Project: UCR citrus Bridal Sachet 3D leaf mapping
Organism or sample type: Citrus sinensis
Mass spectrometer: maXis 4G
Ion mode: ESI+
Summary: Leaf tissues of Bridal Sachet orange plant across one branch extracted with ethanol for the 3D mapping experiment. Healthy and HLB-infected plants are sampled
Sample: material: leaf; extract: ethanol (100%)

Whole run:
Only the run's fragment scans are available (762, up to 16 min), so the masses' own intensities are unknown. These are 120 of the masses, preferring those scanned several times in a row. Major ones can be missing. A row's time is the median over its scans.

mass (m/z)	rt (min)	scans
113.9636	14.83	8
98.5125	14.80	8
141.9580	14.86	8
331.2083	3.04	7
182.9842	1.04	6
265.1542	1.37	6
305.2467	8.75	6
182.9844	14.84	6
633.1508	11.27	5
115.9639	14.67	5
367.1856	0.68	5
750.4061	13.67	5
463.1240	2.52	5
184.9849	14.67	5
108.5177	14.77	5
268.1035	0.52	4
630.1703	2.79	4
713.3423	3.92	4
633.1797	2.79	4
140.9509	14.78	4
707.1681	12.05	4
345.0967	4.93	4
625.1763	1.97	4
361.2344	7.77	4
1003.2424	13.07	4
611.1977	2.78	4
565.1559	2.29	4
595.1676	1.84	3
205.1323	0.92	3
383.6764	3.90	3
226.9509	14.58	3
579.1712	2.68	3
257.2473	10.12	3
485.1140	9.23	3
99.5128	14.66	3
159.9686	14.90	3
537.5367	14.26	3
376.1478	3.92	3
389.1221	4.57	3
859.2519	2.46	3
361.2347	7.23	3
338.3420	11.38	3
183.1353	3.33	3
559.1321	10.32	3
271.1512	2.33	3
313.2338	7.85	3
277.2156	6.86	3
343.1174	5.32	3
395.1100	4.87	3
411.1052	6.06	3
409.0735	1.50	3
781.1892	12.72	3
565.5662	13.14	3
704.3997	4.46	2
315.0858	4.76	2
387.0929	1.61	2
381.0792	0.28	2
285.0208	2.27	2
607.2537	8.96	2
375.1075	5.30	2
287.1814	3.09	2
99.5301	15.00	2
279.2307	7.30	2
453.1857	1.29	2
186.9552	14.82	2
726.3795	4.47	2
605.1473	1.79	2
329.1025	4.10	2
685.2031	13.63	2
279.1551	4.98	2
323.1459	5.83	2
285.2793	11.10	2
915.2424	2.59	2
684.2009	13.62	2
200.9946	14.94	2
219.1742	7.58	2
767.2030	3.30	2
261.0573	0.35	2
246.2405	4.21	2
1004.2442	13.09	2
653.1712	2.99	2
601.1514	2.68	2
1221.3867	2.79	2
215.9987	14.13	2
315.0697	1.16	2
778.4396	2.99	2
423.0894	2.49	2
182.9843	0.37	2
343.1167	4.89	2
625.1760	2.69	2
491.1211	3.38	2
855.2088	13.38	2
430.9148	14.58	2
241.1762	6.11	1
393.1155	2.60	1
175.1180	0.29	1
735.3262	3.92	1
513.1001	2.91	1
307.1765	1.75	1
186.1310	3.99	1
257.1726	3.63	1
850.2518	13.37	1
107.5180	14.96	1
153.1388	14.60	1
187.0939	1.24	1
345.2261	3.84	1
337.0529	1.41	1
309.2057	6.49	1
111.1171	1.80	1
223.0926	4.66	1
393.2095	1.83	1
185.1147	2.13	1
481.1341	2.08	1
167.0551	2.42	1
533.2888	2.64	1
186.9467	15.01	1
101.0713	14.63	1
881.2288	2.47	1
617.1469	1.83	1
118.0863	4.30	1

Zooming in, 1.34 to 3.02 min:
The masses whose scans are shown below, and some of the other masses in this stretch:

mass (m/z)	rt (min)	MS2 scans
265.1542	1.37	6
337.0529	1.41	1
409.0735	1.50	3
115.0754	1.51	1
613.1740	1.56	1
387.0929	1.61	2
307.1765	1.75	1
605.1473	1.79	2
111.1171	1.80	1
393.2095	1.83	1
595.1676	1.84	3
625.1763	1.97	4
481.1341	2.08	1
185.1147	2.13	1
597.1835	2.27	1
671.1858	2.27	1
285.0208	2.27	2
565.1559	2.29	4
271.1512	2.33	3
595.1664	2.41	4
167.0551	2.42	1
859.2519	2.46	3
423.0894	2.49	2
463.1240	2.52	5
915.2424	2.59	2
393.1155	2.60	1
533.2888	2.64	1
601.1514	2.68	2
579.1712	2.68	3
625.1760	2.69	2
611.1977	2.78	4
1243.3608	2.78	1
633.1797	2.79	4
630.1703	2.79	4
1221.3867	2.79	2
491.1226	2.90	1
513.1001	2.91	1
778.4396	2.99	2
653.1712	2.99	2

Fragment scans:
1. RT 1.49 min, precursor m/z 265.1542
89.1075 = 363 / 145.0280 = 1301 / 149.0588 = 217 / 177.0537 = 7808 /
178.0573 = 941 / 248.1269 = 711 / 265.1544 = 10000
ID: [M+H]+ of Feruloylputrescine (C14H20N2O3); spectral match. COc1cc(C=CC(=O)NCCCCN)ccc1O.
Peak formulas, by exact mass:
  265.1544: precursor
  248.1269: C14H18NO3+
  177.0537: C10H9O3+ feruloyl acylium
  149.0588: C9H9O2+ (*C=Cc1ccc(O)c(OC)c1)
  145.0280: C9H5O2+
  89.1075: C4H13N2+ (*NCCCCN)

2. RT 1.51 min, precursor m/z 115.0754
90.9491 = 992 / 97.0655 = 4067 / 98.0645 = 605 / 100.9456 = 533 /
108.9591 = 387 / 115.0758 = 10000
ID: Likely formula C6H10O2 ([M+H]+, ion C6H11O2+).
Peak formulas, by exact mass:
  115.0758: precursor
  97.0655: C6H9O+
Ranked candidates for C6H10O2 [M+H]+:
  Caprolactone, O=C1CCCCCO1, p=31%
  5-Hexanolide, CC1CCCC(=O)O1, p=4%
  Hexane-2,5-dione, CC(=O)CCC(C)=O, p=4%
  Gamma-Caprolactone, CCC1CCC(=O)O1, p=3%
  none of these, p=58%

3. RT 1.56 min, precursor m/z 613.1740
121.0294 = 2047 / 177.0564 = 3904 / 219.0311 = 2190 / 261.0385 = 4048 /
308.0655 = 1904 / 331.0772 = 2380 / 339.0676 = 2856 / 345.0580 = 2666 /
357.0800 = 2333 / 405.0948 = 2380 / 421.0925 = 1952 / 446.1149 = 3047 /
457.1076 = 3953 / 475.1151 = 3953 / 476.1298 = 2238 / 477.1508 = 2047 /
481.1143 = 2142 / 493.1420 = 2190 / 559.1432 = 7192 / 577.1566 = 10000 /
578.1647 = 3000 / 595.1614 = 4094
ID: Likely formula C27H32O16 ([M+H]+, ion C27H33O16+). This scan alone may not settle the call.
Peak formulas, by exact mass:
  595.1614: C27H31O15+
  577.1566: C27H29O14+
  559.1432: C27H27O13+
  421.0925: C16H21O13+
  357.0800: C15H17O10+
  345.0580: C17H13O8+
  339.0676: C15H15O9+
  261.0385: C13H9O6+
  121.0294: C7H5O2+
Ranked candidates for C27H32O16 [M+H]+:
  O=C1CC(O)(c2ccc(O)cc2)Oc2c1c(O)c(C1OC(CO)C(O)C(O)C1O)c(O)c2C1OC(CO)C(O)C(O)C1O, p=9%
  O=C(CC(=O)c1c(O)c(C2OC(CO)C(O)C(O)C2O)c(O)c(C2OC(CO)C(O)C(O)C2O)c1O)c1ccc(O)cc1, p=9%
  Hydroxysafflor Yellow A, O=C1C(=C(O)C=Cc2ccc(O)cc2)C(O)=C(C2OC(CO)C(O)C(O)C2O)C(=O)C1(O)C1OC(CO)C(O)C(O)C1O, p=7%
  O=C1CC(c2ccc(O)c(O)c2)Oc2c1c(O)c(C1OC(CO)C(O)C(O)C1O)c(O)c2C1OC(CO)C(O)C(O)C1O (in silico), p=5%
  none of these, p=70%

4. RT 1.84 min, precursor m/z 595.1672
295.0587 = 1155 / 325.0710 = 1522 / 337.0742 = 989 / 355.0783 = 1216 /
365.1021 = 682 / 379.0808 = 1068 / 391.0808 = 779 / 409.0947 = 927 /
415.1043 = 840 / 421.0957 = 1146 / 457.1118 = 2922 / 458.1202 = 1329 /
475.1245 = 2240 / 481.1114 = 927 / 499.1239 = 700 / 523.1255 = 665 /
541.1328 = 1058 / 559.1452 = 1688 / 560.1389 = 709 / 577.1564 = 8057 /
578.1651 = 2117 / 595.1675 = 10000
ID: Tentative: Vicenin 2 (C27H30O15, [M+H]+), O=c1cc(-c2ccc(O)cc2)oc2c(C3OC(CO)C(O)C(O)C3O)c(O)c(C3OC(CO)C(O)C(O)C3O)c(O)c12, or a close isomer. (Phenylpropanoids and polyketides / Flavonoids).
Peak formulas, by exact mass:
  595.1675: precursor
  577.1564: C27H29O14+
  559.1452: C27H27O13+
  541.1328: C27H25O12+
  523.1255: C27H23O11+
  499.1239: C25H23O11+
  481.1114: C25H21O10+
  475.1245: C23H23O11+
  457.1118: C23H21O10+
  421.0957: C16H21O13+
  409.0947: C15H21O13+
  365.1021: C21H17O6+
  355.0783: C19H15O7+
  337.0742: C12H17O11+
  325.0710: C18H13O6+
  295.0587: C17H11O5+

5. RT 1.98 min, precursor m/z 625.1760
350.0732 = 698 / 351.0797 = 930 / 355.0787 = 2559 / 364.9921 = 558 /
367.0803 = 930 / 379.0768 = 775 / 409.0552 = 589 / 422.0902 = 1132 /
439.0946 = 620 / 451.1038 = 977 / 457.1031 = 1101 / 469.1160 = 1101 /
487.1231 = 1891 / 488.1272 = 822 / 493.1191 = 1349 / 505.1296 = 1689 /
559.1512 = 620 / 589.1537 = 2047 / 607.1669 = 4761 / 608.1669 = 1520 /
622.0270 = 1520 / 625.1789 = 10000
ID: Composition C28H33O16+; not identified further.
Peak formulas, by exact mass:
  625.1789: precursor
  607.1669: C28H31O15+
  589.1537: C28H29O14+
  505.1296: C24H25O12+
  493.1191: C19H25O15+
  469.1160: C17H25O15+
  451.1038: C17H23O14+
  367.0803: C20H15O7+
  355.0787: C19H15O7+

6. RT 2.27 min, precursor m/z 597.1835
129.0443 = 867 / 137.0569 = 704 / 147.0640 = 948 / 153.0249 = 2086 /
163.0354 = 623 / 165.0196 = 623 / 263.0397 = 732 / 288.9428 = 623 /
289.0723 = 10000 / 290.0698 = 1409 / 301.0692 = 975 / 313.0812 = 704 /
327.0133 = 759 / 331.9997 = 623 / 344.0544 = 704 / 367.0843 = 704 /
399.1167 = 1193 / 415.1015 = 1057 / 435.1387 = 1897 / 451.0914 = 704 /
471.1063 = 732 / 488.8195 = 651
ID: Composition C27H33O15+; not identified further. Likely class: Flavonoids.
Peak formulas, by exact mass:
  435.1387: C25H23O7+
  415.1015: C21H19O9+
  367.0843: C13H19O12+
  301.0692: C16H13O6+
  289.0723: C15H13O6+
  263.0397: C9H11O9+
  147.0640: C6H11O4+

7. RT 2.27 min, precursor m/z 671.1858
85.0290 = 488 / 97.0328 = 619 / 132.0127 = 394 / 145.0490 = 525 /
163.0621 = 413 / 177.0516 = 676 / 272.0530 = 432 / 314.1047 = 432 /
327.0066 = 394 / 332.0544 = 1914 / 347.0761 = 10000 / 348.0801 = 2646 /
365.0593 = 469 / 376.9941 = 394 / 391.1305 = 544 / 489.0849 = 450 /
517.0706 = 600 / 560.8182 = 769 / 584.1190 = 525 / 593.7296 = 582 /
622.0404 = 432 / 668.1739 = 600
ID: Likely formula C29H34O18 ([M+H]+, ion C29H35O18+). Likely class: Flavonoids.
Peak formulas, by exact mass:
  489.0849: C19H21O15+
  347.0761: C17H15O8+
  145.0490: C6H9O4+
  85.0290: C4H5O2+

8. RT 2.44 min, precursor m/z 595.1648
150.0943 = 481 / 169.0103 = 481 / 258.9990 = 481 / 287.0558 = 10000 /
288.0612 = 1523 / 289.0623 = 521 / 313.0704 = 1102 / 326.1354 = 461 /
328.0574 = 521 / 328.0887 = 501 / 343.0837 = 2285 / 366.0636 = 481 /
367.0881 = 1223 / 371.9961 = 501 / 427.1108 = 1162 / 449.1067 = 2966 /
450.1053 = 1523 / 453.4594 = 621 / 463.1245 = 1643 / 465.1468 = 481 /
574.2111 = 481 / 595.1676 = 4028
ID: Composition C27H31O15+; not identified further. Likely class: Flavonoids.
Peak formulas, by exact mass:
  595.1676: precursor
  463.1245: C22H23O11+
  449.1067: C21H21O11+
  427.1108: C15H23O14+
  367.0881: C13H19O12+
  343.0837: C11H19O12+
  313.0704: C17H13O6+
  287.0558: C15H11O6+

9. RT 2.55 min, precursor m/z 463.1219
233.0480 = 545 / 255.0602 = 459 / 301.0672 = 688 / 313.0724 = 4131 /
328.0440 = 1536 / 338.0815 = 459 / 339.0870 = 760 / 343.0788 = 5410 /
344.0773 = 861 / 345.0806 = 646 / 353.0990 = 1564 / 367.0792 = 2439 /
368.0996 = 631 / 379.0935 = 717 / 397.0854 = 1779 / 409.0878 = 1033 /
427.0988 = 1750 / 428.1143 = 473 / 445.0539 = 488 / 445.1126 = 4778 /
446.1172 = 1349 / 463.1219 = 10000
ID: Composition C22H23O11+; not identified further.
Peak formulas, by exact mass:
  463.1219: precursor
  445.1126: C22H21O10+
  427.0988: C22H19O9+
  409.0878: C22H17O8+
  367.0792: C20H15O7+
  353.0990: C20H17O6+
  343.0788: C18H15O7+
  339.0870: C19H15O6+
  301.0672: C16H13O6+

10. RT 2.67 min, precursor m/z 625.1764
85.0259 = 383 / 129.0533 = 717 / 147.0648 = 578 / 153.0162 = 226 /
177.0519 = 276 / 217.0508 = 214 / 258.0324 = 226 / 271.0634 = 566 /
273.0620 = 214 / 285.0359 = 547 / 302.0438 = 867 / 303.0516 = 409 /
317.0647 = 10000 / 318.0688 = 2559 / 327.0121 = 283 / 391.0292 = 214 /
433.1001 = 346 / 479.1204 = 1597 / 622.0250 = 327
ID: [M+H]+ of C28H32O16. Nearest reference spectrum isorhamnetin-3-O-rutinoside, COc1cc(-c2oc3cc(O)cc(O)c3c(=O)c2OC2OC(COC3OC(C)C(O)C(O)C3O)C(O)C(O)C2O)ccc1O; the fit is partial, so an isomer is as likely. Alternative with the same formula: Isorhamnetin 3-O-neohesperidoside (COc1cc(-c2oc3cc(O)cc(O)c3c(=O)c2OC2OC(CO)C(O)C(O)C2OC2OC(C)C(O)C(O)C2O)ccc1O). Compound class: Flavonoids.
Peak formulas, by exact mass:
  479.1204: C22H23O12+
  317.0647: C16H13O7+
  147.0648: C6H11O4+
  129.0533: C6H9O3+

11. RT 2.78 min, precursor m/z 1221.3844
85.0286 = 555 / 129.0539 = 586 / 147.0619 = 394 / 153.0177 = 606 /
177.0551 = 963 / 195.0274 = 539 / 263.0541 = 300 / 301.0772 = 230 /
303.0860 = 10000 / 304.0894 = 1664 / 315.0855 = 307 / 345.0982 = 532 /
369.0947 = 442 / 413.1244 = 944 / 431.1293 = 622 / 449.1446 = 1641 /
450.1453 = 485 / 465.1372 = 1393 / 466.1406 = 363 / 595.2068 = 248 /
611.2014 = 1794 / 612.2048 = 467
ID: Composition C56H69O30+; not identified further. Likely class: Flavonoids.
Peak formulas, by exact mass:
  465.1372: C22H25O11+
  369.0947: C20H17O7+
  303.0860: C16H15O6+
  195.0274: C9H7O5+
  177.0551: C10H9O3+
  153.0177: C7H5O4+
  129.0539: C6H9O3+
  85.0286: C4H5O2+

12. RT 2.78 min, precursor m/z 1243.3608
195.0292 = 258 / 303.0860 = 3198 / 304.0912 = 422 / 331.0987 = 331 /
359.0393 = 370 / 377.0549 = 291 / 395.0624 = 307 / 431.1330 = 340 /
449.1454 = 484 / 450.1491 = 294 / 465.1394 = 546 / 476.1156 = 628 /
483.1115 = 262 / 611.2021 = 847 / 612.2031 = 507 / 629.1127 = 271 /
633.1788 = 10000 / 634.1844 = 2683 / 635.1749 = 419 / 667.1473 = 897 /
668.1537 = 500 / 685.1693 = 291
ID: Composition C56H68NaO30+; not identified further. Much of the strong signal is not assigned to this ion.

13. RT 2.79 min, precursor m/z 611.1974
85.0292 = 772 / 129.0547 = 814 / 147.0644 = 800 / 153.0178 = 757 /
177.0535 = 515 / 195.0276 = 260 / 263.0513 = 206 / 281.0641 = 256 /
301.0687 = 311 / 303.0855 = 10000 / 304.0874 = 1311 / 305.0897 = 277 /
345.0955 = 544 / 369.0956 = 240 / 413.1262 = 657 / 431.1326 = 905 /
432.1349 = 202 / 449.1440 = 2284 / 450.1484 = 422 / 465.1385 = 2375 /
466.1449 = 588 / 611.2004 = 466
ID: C28H34O15, seen as [M+H]+. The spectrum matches Hesperidin, c1(OC)ccc(C2CC(=O)c3c(O)cc(OC4OC(COC5OC(C)C(O)C(O)C5O)C(O)C(O)C4O)cc3O2)cc1O (MSI level 2). A positional isomer or stereoisomer could give the same spectrum.
Peak formulas, by exact mass:
  611.2004: precursor
  465.1385: C22H25O11+
  449.1440: C22H25O10+
  431.1326: C22H23O9+
  413.1262: C15H25O13+
  369.0956: C20H17O7+
  345.0955: C18H17O7+
  303.0855: C16H15O6+
  195.0276: C9H7O5+
  177.0535: C10H9O3+
  153.0178: C7H5O4+
  147.0644: C6H11O4+
  129.0547: C6H9O3+
  85.0292: C4H5O2+

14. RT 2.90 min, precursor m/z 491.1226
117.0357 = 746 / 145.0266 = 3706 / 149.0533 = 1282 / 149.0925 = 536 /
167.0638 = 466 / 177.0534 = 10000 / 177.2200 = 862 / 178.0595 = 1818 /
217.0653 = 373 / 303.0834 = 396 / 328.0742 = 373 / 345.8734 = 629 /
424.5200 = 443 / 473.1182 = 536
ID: Ion formula probably C23H23O12+. This scan alone may not settle the call.
Peak formulas, by exact mass:
  177.0534: C10H9O3+
  145.0266: C9H5O2+

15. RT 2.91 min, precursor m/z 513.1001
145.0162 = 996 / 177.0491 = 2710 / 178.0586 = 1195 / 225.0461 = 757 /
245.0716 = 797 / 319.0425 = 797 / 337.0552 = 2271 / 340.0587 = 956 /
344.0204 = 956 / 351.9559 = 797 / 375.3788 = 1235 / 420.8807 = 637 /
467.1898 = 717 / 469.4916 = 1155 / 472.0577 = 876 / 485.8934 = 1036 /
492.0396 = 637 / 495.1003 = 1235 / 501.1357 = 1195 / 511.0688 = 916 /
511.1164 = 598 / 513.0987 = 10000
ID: Ion formula probably C23H22NaO12+.

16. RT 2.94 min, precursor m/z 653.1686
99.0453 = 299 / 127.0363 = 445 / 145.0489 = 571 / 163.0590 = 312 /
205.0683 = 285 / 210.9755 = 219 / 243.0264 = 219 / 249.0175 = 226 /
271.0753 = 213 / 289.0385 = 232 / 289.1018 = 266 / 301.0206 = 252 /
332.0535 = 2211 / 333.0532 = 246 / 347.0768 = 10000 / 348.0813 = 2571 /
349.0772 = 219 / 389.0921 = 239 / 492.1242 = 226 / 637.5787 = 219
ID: Composition C29H33O17+; not identified further.
Peak formulas, by exact mass:
  347.0768: C17H15O8+
  145.0489: C6H9O4+

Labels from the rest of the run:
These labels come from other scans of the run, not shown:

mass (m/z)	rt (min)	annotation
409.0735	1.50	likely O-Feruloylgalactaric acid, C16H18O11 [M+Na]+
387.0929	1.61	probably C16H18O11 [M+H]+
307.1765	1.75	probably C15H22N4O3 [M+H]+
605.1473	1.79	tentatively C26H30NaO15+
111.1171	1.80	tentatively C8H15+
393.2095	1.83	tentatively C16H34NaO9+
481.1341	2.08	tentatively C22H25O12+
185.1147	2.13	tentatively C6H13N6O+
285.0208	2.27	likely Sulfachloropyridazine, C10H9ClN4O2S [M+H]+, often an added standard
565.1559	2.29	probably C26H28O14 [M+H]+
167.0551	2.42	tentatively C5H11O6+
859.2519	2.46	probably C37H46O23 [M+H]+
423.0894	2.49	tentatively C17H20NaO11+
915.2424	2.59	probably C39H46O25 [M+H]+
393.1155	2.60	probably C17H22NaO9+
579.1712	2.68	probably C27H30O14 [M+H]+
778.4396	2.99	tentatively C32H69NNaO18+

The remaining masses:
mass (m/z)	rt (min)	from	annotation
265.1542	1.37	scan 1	putatively Feruloylputrescine, C14H20N2O3 [M+H]+
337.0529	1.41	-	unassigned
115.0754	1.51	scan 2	probably C6H10O2 [M+H]+
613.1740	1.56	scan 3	probably C27H32O16 [M+H]+
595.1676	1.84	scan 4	tentatively Vicenin 2 or an isomer, C27H30O15 [M+H]+
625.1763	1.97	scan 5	C28H33O16+
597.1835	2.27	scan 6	C27H33O15+
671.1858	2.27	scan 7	probably C29H34O18 [M+H]+
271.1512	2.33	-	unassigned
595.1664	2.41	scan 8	C27H31O15+
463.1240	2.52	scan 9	C22H23O11+
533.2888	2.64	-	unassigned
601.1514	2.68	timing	probably [M+Na]+ of the molecule that gives 579.1712 (C27H30O14)
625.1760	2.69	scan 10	tentatively isorhamnetin-3-O-rutinoside or an isomer, C28H32O16 [M+H]+
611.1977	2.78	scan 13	putatively Hesperidin or an isomer, C28H34O15 [M+H]+
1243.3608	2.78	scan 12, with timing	probably [2M+Na]+ of the molecule that gives 611.1977 (putatively Hesperidin or an isomer)
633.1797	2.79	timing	probably [M+Na]+ of the molecule that gives 611.1977 (putatively Hesperidin or an isomer)
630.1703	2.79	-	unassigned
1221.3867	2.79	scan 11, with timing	probably [2M+H]+ of the molecule that gives 611.1977 (putatively Hesperidin or an isomer)
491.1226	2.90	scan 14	tentatively C23H23O12+
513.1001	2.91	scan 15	tentatively C23H22NaO12+
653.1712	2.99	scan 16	C29H33O17+

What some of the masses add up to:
- At 2.68 min, 2 masses probably come from one molecule, C27H30O14: 579.1712 [M+H]+ and 601.1514 [M+Na]+.
- At 2.78 min, 4 masses probably come from one molecule, putatively Hesperidin or an isomer (C28H34O15): 611.1977 [M+H]+, 633.1797 [M+Na]+, 1221.3867 [2M+H]+ and 1243.3608 [2M+Na]+.